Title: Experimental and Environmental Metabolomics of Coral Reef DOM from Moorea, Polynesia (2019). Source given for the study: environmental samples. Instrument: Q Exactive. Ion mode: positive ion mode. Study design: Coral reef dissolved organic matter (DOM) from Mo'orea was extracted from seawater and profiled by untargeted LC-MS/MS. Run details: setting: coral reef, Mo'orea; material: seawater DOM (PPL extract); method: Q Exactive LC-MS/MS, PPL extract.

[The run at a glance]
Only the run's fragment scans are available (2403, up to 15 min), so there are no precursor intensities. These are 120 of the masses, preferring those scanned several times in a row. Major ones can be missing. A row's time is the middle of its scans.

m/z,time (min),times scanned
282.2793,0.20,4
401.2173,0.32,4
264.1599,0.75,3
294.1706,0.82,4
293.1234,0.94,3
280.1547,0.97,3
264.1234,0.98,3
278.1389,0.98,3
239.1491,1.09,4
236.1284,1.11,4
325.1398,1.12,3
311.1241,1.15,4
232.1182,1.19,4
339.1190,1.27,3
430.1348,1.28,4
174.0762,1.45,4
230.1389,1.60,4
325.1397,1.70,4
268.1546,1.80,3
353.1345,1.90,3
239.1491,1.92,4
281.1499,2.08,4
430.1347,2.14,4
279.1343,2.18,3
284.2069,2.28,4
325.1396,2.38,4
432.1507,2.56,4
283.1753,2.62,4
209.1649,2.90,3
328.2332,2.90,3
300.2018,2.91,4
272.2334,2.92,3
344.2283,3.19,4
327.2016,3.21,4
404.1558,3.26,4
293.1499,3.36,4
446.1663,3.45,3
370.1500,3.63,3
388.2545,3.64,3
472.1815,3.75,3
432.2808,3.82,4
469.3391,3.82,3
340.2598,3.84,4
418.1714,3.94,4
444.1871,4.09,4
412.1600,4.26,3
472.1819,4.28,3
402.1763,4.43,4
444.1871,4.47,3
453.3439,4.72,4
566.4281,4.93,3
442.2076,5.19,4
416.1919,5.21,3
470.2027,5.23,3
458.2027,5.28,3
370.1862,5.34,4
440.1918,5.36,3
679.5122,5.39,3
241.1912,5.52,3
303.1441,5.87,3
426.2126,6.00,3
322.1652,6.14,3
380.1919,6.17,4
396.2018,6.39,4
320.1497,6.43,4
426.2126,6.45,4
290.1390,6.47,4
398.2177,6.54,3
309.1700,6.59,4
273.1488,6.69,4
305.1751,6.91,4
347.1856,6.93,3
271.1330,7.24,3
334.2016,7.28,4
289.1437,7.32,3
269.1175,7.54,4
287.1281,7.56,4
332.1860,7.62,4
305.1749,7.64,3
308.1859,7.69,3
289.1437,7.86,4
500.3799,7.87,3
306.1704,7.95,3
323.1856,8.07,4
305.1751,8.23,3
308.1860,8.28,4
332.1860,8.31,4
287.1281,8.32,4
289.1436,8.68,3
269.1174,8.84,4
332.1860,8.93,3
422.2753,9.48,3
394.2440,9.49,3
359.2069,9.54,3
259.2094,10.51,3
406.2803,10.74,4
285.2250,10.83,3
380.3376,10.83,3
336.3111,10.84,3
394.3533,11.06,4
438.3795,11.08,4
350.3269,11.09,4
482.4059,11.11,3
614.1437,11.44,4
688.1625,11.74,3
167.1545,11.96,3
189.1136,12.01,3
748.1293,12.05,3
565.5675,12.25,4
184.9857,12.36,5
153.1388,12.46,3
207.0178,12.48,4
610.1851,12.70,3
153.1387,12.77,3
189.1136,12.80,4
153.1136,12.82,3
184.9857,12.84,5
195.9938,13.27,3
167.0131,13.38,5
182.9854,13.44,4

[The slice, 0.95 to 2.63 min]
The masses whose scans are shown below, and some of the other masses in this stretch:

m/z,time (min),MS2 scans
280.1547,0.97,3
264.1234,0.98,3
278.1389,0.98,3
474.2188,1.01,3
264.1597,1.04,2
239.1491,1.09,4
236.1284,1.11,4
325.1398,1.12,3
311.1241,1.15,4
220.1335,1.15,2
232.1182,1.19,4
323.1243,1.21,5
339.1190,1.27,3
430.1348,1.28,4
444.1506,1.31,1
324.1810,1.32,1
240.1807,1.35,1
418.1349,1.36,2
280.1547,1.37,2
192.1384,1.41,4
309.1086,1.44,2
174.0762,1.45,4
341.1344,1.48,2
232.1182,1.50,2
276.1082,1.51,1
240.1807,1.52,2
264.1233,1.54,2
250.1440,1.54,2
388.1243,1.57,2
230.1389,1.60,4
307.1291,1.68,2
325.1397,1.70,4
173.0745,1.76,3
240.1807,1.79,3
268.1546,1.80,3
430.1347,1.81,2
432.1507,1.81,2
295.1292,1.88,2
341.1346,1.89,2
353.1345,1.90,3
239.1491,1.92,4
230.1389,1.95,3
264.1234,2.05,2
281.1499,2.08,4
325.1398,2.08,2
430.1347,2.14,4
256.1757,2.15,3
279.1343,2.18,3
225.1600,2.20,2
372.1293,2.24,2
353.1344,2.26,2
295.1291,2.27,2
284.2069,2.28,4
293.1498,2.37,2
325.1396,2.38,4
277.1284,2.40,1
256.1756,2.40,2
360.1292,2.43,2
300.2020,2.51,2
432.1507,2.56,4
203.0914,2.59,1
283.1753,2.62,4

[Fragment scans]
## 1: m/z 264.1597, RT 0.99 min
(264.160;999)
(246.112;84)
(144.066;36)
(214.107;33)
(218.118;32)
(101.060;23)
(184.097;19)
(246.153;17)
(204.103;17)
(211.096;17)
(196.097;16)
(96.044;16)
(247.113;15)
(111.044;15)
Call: Best ion formula, uncertain: C15H22NO3+.
Peak formulas, by exact mass: 96.044: C5H6NO+; 101.060: C5H9O2+; 111.044: C6H7O2+; 144.066: C6H10NO3+; 184.097: C9H14NO3+ (loss of C6H8); 196.097: C10H14NO3+ (loss of C5H8); 204.103: C12H14NO2+ (loss of C3H8O); 218.118: C13H16NO2+ (loss of C2H6O); 264.160: precursor

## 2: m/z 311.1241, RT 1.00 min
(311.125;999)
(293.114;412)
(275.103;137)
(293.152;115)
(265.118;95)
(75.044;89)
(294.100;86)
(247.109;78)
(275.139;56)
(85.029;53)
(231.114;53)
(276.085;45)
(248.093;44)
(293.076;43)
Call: Likely formula C14H18N2O6 ([M+H]+, ion C14H19N2O6+).
Peak formulas, by exact mass: 75.044: C3H7O2+; 85.029: C4H5O2+; 231.114: C13H15N2O2+ (loss of CH4O4); 248.093: C13H14NO4+ (loss of CH5NO2); 265.118: C13H17N2O4+ (loss of CH2O2); 275.103: C14H15N2O4+ (loss of 2 H2O); 293.114: C14H17N2O5+ (loss of H2O); 311.125: precursor

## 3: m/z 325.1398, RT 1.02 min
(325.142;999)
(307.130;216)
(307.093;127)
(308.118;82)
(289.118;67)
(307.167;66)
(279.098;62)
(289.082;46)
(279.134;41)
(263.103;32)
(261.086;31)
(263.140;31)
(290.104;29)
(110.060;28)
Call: Losses from the precursor: H2O to 307.130, 2 H2O to 289.118, CH2O2 to 279.134, C2H6O to 279.098. Fragments with one fitting formula: 110.060 C6H8NO+.

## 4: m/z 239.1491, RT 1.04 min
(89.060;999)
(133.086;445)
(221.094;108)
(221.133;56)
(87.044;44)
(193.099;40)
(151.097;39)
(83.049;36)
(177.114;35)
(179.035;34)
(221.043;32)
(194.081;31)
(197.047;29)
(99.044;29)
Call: [M+H]+ of C10H22O6, probably pentaethylene glycol, OCCOCCOCCOCCOCCO. Likely class: Organooxygen compounds.
Possible structures for C10H22O6 [M+H]+ (probability): pentaethylene glycol, OCCOCCOCCOCCOCCO: 81%; not listed: 19%
Peak formulas, by exact mass: 87.044: C4H7O2+; 89.060: C4H9O2+ from *CCOCCO; 133.086: C6H13O3+ from *CCOCCOCCO

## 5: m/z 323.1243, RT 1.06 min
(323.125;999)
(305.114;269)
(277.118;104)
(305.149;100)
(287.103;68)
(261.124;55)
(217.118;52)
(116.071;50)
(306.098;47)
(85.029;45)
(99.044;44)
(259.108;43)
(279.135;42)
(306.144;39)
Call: Ion formula C15H19N2O6+; adduct and structure open. A better scan would help confirm this.
Peak formulas, by exact mass: 85.029: C4H5O2+; 99.044: C5H7O2+; 116.071: C5H10NO2+; 259.108: C14H15N2O3+ (loss of CH2O2 + H2O); 261.124: C14H17N2O3+ (loss of CH2O3); 277.118: C14H17N2O4+ (loss of CH2O2); 279.135: C14H19N2O4+ (loss of CO2); 287.103: C15H15N2O4+ (loss of 2 H2O); 305.114: C15H17N2O5+ (loss of H2O); 306.098: C15H16NO6+ (loss of NH3); 323.125: precursor

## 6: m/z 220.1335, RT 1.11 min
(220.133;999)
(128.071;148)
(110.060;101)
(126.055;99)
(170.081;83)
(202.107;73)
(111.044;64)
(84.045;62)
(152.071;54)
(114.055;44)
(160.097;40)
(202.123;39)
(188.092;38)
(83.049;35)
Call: Likely formula C13H17NO2 ([M+H]+, ion C13H18NO2+).
Peak formulas, by exact mass: 83.049: C5H7O+; 84.045: C4H6NO+; 110.060: C6H8NO+; 111.044: C6H7O2+; 114.055: C5H8NO2+; 126.055: C6H8NO2+ (loss of C7H10); 128.071: C6H10NO2+ (loss of C7H8); 152.071: C8H10NO2+ (loss of C5H8); 202.123: C13H16NO+ (loss of H2O); 220.133: precursor

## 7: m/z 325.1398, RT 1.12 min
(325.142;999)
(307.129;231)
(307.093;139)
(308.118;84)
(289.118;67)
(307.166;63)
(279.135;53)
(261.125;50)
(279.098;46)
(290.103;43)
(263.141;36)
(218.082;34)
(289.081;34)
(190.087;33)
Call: Likely formula C15H20N2O6 ([M+H]+, ion C15H21N2O6+).
Peak formulas, by exact mass: 190.087: C11H12NO2+; 218.082: C12H12NO3+; 279.098: C13H15N2O5+ (loss of C2H6O); 279.135: C14H19N2O4+ (loss of CH2O2); 289.118: C15H17N2O4+ (loss of 2 H2O); 290.103: C15H16NO5+ (loss of H2O + NH3); 307.129: C15H19N2O5+ (loss of H2O); 325.142: precursor

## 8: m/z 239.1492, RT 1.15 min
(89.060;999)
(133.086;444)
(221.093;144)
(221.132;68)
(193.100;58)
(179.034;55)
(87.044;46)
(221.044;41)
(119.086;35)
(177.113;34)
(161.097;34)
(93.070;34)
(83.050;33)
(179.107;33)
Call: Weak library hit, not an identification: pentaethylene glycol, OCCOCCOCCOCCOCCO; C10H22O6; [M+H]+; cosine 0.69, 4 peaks. Candidate ion formulas, none certain: C10H23O6+ 0.77. Top candidate: [M+H]+ of C10H22O6. If C10H23O6+: assigned ions: 133.086 C6H13O3+, 89.060 C4H9O2+, 87.044 C4H7O2+.

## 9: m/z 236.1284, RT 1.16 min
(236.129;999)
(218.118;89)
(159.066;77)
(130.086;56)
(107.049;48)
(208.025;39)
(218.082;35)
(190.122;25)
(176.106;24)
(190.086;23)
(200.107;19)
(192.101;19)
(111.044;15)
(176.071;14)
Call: Likely formula C13H17NO3 ([M+H]+, ion C13H18NO3+).
Possible structures for C13H17NO3 [M+H]+ (probability): O=C(O)C1(NCc2ccccc2O)CCCC1: 8%; Virosine B, O=C1C=C2CC3C(O)CC2(O1)C1CCCCN31: 5%; not listed: 87%
Peak formulas, by exact mass: 107.049: C7H7O+; 111.044: C6H7O2+; 130.086: C6H12NO2+; 176.071: C10H10NO2+ (loss of C3H8O); 176.106: C11H14NO+ (loss of C2H4O2); 190.086: C11H12NO2+ (loss of C2H6O); 190.122: C12H16NO+ (loss of CH2O2); 192.101: C11H14NO2+ (loss of C2H4O); 200.107: C13H14NO+ (loss of 2 H2O); 218.118: C13H16NO2+ (loss of H2O); 236.129: precursor

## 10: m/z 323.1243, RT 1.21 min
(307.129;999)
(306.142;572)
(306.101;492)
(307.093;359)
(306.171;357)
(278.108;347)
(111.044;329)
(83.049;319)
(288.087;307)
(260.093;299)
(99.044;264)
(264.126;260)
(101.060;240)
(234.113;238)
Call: Best ion formula, uncertain: C15H19N2O6+.
Peak formulas, by exact mass: 83.049: C5H7O+; 99.044: C5H7O2+; 101.060: C5H9O2+; 111.044: C6H7O2+; 234.113: C13H16NO3+ (loss of C2H3NO3); 260.093: C14H14NO4+ (loss of CH5NO2); 288.087: C15H14NO5+ (loss of H2O + NH3); 307.093: C14H15N2O6+ (loss of CH4)

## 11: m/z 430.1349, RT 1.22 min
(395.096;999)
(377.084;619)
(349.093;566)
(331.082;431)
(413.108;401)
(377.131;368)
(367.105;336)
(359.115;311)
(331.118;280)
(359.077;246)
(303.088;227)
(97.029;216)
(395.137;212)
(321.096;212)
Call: Ion formula C18H24NO11+; adduct and structure open.
Peak formulas, by exact mass: 97.029: C5H5O2+; 303.088: C16H15O6+; 321.096: C16H17O7+; 331.082: C17H15O7+; 349.093: C17H17O8+; 359.077: C18H15O8+; 377.131: C15H23NO10+•; 413.108: C18H21O11+ (loss of NH3)

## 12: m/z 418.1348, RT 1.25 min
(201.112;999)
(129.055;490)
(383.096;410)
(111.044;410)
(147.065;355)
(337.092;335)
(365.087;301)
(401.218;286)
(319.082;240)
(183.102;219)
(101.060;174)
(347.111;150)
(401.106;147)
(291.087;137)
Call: Likely formula C17H20O11 ([M+NH4]+, ion C17H24NO11+).
Peak formulas, by exact mass: 101.060: C5H9O2+; 111.044: C6H7O2+; 129.055: C6H9O3+; 147.065: C6H11O4+; 183.102: C10H15O3+; 201.112: C10H17O4+; 291.087: C15H15O6+; 319.082: C16H15O7+; 337.092: C16H17O8+; 365.087: C17H17O9+ (loss of 2 H2O + NH3); 383.096: C17H19O10+ (loss of H2O + NH3)

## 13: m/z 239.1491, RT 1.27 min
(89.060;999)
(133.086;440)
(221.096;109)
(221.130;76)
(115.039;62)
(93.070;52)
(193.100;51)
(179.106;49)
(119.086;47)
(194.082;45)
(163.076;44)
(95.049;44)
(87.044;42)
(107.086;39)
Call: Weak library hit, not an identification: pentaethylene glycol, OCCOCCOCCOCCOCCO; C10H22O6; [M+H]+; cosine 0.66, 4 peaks. Candidate ion formulas, none certain: C10H23O6+ 0.46. Fragments with one fitting formula: 133.086 C6H13O3+, 89.060 C4H9O2+. Often a marker: 133.086 (polyethylene glycol unit), 89.060 (polyethylene glycol unit); isomers are possible.

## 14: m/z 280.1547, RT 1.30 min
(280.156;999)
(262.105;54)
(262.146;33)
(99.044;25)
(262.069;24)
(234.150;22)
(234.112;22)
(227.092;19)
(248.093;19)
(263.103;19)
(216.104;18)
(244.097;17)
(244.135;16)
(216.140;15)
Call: Ion formula C15H22NO4+; adduct and structure open. A better scan would help confirm this.

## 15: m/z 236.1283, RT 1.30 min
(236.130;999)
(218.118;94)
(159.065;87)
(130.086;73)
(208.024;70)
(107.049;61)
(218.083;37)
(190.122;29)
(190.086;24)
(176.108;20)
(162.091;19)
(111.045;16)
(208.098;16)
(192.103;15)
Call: Likely formula C13H17NO3 ([M+H]+, ion C13H18NO3+).
Peak formulas, by exact mass: 107.049: C7H7O+; 111.045: C6H7O2+; 130.086: C6H12NO2+; 162.091: C10H12NO+ (loss of C3H6O2); 190.086: C11H12NO2+ (loss of C2H6O); 190.122: C12H16NO+ (loss of CH2O2); 192.103: C11H14NO2+ (loss of C2H4O); 218.118: C13H16NO2+ (loss of H2O); 236.130: precursor

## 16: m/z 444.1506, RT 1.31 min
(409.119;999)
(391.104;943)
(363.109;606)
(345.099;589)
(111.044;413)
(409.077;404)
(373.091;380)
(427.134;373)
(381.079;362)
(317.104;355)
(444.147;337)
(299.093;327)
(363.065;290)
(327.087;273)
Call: Ion formula C19H26NO11+; adduct and structure open. A better scan would help confirm this.

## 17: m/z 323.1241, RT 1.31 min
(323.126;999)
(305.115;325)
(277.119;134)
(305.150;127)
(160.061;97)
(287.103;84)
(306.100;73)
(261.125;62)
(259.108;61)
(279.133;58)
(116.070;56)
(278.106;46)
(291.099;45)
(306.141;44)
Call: Ion formula C15H19N2O6+; adduct and structure open.

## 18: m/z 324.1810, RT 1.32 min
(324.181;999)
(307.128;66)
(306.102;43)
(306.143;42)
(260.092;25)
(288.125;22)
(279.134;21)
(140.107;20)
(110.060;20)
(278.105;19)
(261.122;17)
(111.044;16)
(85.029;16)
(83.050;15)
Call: Best ion formula, uncertain: C17H26NO5+.

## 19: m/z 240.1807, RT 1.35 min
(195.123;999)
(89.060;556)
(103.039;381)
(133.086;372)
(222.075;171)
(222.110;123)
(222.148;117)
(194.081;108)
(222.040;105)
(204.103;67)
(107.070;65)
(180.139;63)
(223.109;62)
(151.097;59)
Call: Likely formula C10H22O5 ([M+NH4]+, ion C10H26NO5+). A better scan would help confirm this.
Peak formulas, by exact mass: 89.060: C4H9O2+; 103.039: C4H7O3+; 107.070: C4H11O3+; 151.097: C6H15O4+ (loss of C4H11NO); 195.123: C8H19O5+ (loss of C2H7N)

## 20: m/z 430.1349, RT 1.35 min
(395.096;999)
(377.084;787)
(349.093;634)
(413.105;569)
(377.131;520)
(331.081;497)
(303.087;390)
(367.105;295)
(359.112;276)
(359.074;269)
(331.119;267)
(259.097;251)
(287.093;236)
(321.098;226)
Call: Ion formula C18H24NO11+; adduct and structure open.
Peak formulas, by exact mass: 259.097: C15H15O4+; 287.093: C16H15O5+; 303.087: C16H15O6+; 321.098: C16H17O7+; 331.081: C17H15O7+; 349.093: C17H17O8+; 377.131: C15H23NO10+•

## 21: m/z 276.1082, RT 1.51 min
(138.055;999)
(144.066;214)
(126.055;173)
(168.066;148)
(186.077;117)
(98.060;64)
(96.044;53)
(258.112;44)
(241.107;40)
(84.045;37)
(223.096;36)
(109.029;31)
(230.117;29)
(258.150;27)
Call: Ion formula C11H18NO7+; adduct and structure open. Likely class: Organooxygen compounds.
Peak formulas, by exact mass: 96.044: C5H6NO+; 98.060: C5H8NO+; 126.055: C6H8NO2+; 138.055: C7H8NO2+; 144.066: C6H10NO3+; 168.066: C8H10NO3+; 186.077: C8H12NO4+ (loss of C3H6O3)

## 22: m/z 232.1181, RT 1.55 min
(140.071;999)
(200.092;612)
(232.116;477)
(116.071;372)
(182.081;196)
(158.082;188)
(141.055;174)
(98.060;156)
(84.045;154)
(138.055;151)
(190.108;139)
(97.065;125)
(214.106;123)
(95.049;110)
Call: Ion formula C10H18NO5+; adduct and structure open.
Peak formulas, by exact mass: 84.045: C4H6NO+; 95.049: C6H7O+; 97.065: C6H9O+; 98.060: C5H8NO+; 116.071: C5H10NO2+; 138.055: C7H8NO2+; 140.071: C7H10NO2+ (loss of C3H8O3); 141.055: C7H9O3+ (loss of C3H9NO2); 158.082: C7H12NO3+ (loss of C3H6O2); 182.081: C9H12NO3+; 190.108: C8H16NO4+ (loss of C2H2O); 200.092: C9H14NO4+ (loss of CH4O); 232.116: precursor

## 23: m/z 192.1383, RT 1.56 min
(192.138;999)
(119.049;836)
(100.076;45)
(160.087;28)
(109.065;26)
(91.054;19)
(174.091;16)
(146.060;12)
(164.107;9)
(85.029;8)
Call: Ion formula C12H18NO+; adduct and structure open. Likely class: Benzene and substituted derivatives.
Peak formulas, by exact mass: 100.076: C5H10NO+ (loss of C7H8); 119.049: C8H7O+ (loss of C4H11N); 192.138: precursor

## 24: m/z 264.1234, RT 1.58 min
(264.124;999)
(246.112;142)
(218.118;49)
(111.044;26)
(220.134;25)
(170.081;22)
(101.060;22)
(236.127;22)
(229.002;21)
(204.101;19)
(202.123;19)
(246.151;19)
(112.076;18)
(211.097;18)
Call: Ion formula C14H18NO4+; adduct and structure open.
Peak formulas, by exact mass: 101.060: C5H9O2+; 111.044: C6H7O2+; 112.076: C6H10NO+; 170.081: C8H12NO3+ (loss of C6H6O); 202.123: C13H16NO+ (loss of CH2O3); 204.101: C12H14NO2+ (loss of C2H4O2); 211.097: C11H15O4+ (loss of C3H3N); 218.118: C13H16NO2+ (loss of CH2O2); 220.134: C13H18NO2+ (loss of CO2); 246.112: C14H16NO3+ (loss of H2O); 264.124: precursor

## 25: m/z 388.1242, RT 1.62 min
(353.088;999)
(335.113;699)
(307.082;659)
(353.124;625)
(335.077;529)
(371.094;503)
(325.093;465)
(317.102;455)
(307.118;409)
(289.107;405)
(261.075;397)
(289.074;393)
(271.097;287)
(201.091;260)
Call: Likely formula C16H18O10 ([M+NH4]+, ion C16H22NO10+).
Peak formulas, by exact mass: 201.091: C13H13O2+; 261.075: C14H13O5+; 307.082: C15H15O7+; 325.093: C15H17O8+ (loss of CH5NO2); 335.077: C16H15O8+ (loss of 2 H2O + NH3); 353.088: C16H17O9+ (loss of H2O + NH3)

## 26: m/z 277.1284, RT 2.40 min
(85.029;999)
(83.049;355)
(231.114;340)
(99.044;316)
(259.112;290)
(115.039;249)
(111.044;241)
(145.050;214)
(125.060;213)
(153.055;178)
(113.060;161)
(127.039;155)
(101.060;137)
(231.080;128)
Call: Fragments with one fitting formula: 145.050 C6H9O4+, 127.039 C6H7O3+, 125.060 C7H9O2+, 115.039 C5H7O3+, 113.060 C6H9O2+, 111.044 C6H7O2+, 101.060 C5H9O2+, 99.044 C5H7O2+, 85.029 C4H5O2+, 83.049 C5H7O+.

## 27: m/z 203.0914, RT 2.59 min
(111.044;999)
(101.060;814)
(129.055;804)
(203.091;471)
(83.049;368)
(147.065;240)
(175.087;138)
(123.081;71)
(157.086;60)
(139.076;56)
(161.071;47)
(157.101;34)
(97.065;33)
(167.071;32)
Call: Likely formula C9H14O5 ([M+H]+, ion C9H15O5+).
Possible structures (probability): 6-(2,3-dihydroxypropoxy)-6-oxohexanoic acid, O=C(O)CCCCC(=O)OCC(O)CO as [M+H-H2O]+: 9%; 6-(oxiran-2-ylmethoxy)-6-oxohexanoic acid, O=C(O)CCCCC(=O)OCC1CO1 as [M+H]+: 3%; O=C1CCCCC(=O)OCC(O)CO1 as [M+H]+ (in silico): 3%; not listed: 85%
Peak formulas, by exact mass: 83.049: C5H7O+; 101.060: C5H9O2+; 111.044: C6H7O2+ (loss of C3H8O3); 123.081: C8H11O+ (loss of CH4O4); 129.055: C6H9O3+ (loss of C3H6O2); 139.076: C8H11O2+ (loss of CH2O2 + H2O); 147.065: C6H11O4+ (loss of C3H4O); 157.086: C8H13O3+ (loss of CH2O2); 203.091: precursor

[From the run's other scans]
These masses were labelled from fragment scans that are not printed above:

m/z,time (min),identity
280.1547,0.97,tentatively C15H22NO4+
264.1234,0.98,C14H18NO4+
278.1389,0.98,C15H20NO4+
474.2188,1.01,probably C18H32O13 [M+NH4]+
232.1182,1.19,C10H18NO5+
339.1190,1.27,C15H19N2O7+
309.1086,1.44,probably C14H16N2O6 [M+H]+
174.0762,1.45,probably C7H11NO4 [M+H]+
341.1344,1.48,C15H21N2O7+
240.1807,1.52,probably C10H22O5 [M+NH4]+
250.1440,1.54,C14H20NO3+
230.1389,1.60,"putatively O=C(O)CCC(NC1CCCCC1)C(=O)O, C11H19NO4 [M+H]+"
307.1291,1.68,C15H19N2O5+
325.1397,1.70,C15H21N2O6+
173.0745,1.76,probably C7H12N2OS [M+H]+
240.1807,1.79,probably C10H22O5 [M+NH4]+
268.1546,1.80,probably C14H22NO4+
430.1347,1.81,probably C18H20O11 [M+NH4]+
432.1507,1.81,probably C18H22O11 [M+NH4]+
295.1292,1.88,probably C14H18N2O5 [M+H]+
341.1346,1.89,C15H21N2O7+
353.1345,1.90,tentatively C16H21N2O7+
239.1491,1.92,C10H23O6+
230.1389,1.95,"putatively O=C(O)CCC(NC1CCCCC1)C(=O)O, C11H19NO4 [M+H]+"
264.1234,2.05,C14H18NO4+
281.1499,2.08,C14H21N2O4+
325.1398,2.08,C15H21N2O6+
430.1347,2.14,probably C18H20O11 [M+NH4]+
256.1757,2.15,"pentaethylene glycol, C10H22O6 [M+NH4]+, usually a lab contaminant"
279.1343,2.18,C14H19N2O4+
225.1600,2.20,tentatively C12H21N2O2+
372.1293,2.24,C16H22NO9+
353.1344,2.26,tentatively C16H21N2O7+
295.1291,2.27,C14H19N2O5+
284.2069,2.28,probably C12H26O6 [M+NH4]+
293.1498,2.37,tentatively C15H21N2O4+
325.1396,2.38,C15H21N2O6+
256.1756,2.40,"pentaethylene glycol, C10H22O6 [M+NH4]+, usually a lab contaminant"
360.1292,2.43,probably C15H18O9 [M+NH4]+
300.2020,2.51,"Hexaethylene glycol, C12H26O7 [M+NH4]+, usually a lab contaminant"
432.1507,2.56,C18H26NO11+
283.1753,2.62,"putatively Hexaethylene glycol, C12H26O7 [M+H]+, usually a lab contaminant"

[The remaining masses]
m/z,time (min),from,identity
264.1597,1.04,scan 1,tentatively C15H22NO3+
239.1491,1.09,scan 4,"likely pentaethylene glycol, C10H22O6 [M+H]+, usually a lab contaminant"
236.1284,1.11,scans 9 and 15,probably C13H17NO3 [M+H]+
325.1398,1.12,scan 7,probably C15H20N2O6 [M+H]+
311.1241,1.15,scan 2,probably C14H18N2O6 [M+H]+
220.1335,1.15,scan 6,probably C13H17NO2 [M+H]+
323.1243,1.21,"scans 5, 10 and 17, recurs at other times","probably C15H19N2O6+ (perhaps background, or a peak's tail)"
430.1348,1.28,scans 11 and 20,C18H24NO11+
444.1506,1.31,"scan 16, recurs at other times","probably C19H26NO11+ (perhaps background, or a peak's tail)"
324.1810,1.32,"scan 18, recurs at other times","tentatively C17H26NO5+ (perhaps background, or a peak's tail)"
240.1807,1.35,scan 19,probably C10H22O5 [M+NH4]+
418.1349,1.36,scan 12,probably C17H20O11 [M+NH4]+
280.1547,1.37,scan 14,probably C15H22NO4+
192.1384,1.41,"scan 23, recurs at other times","C12H18NO+ (perhaps background, or a peak's tail)"
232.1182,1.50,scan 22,C10H18NO5+
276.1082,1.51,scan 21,C11H18NO7+
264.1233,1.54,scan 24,C14H18NO4+
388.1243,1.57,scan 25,probably C16H18O10 [M+NH4]+
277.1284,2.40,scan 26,unassigned
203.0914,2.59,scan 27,probably C9H14O5 [M+H]+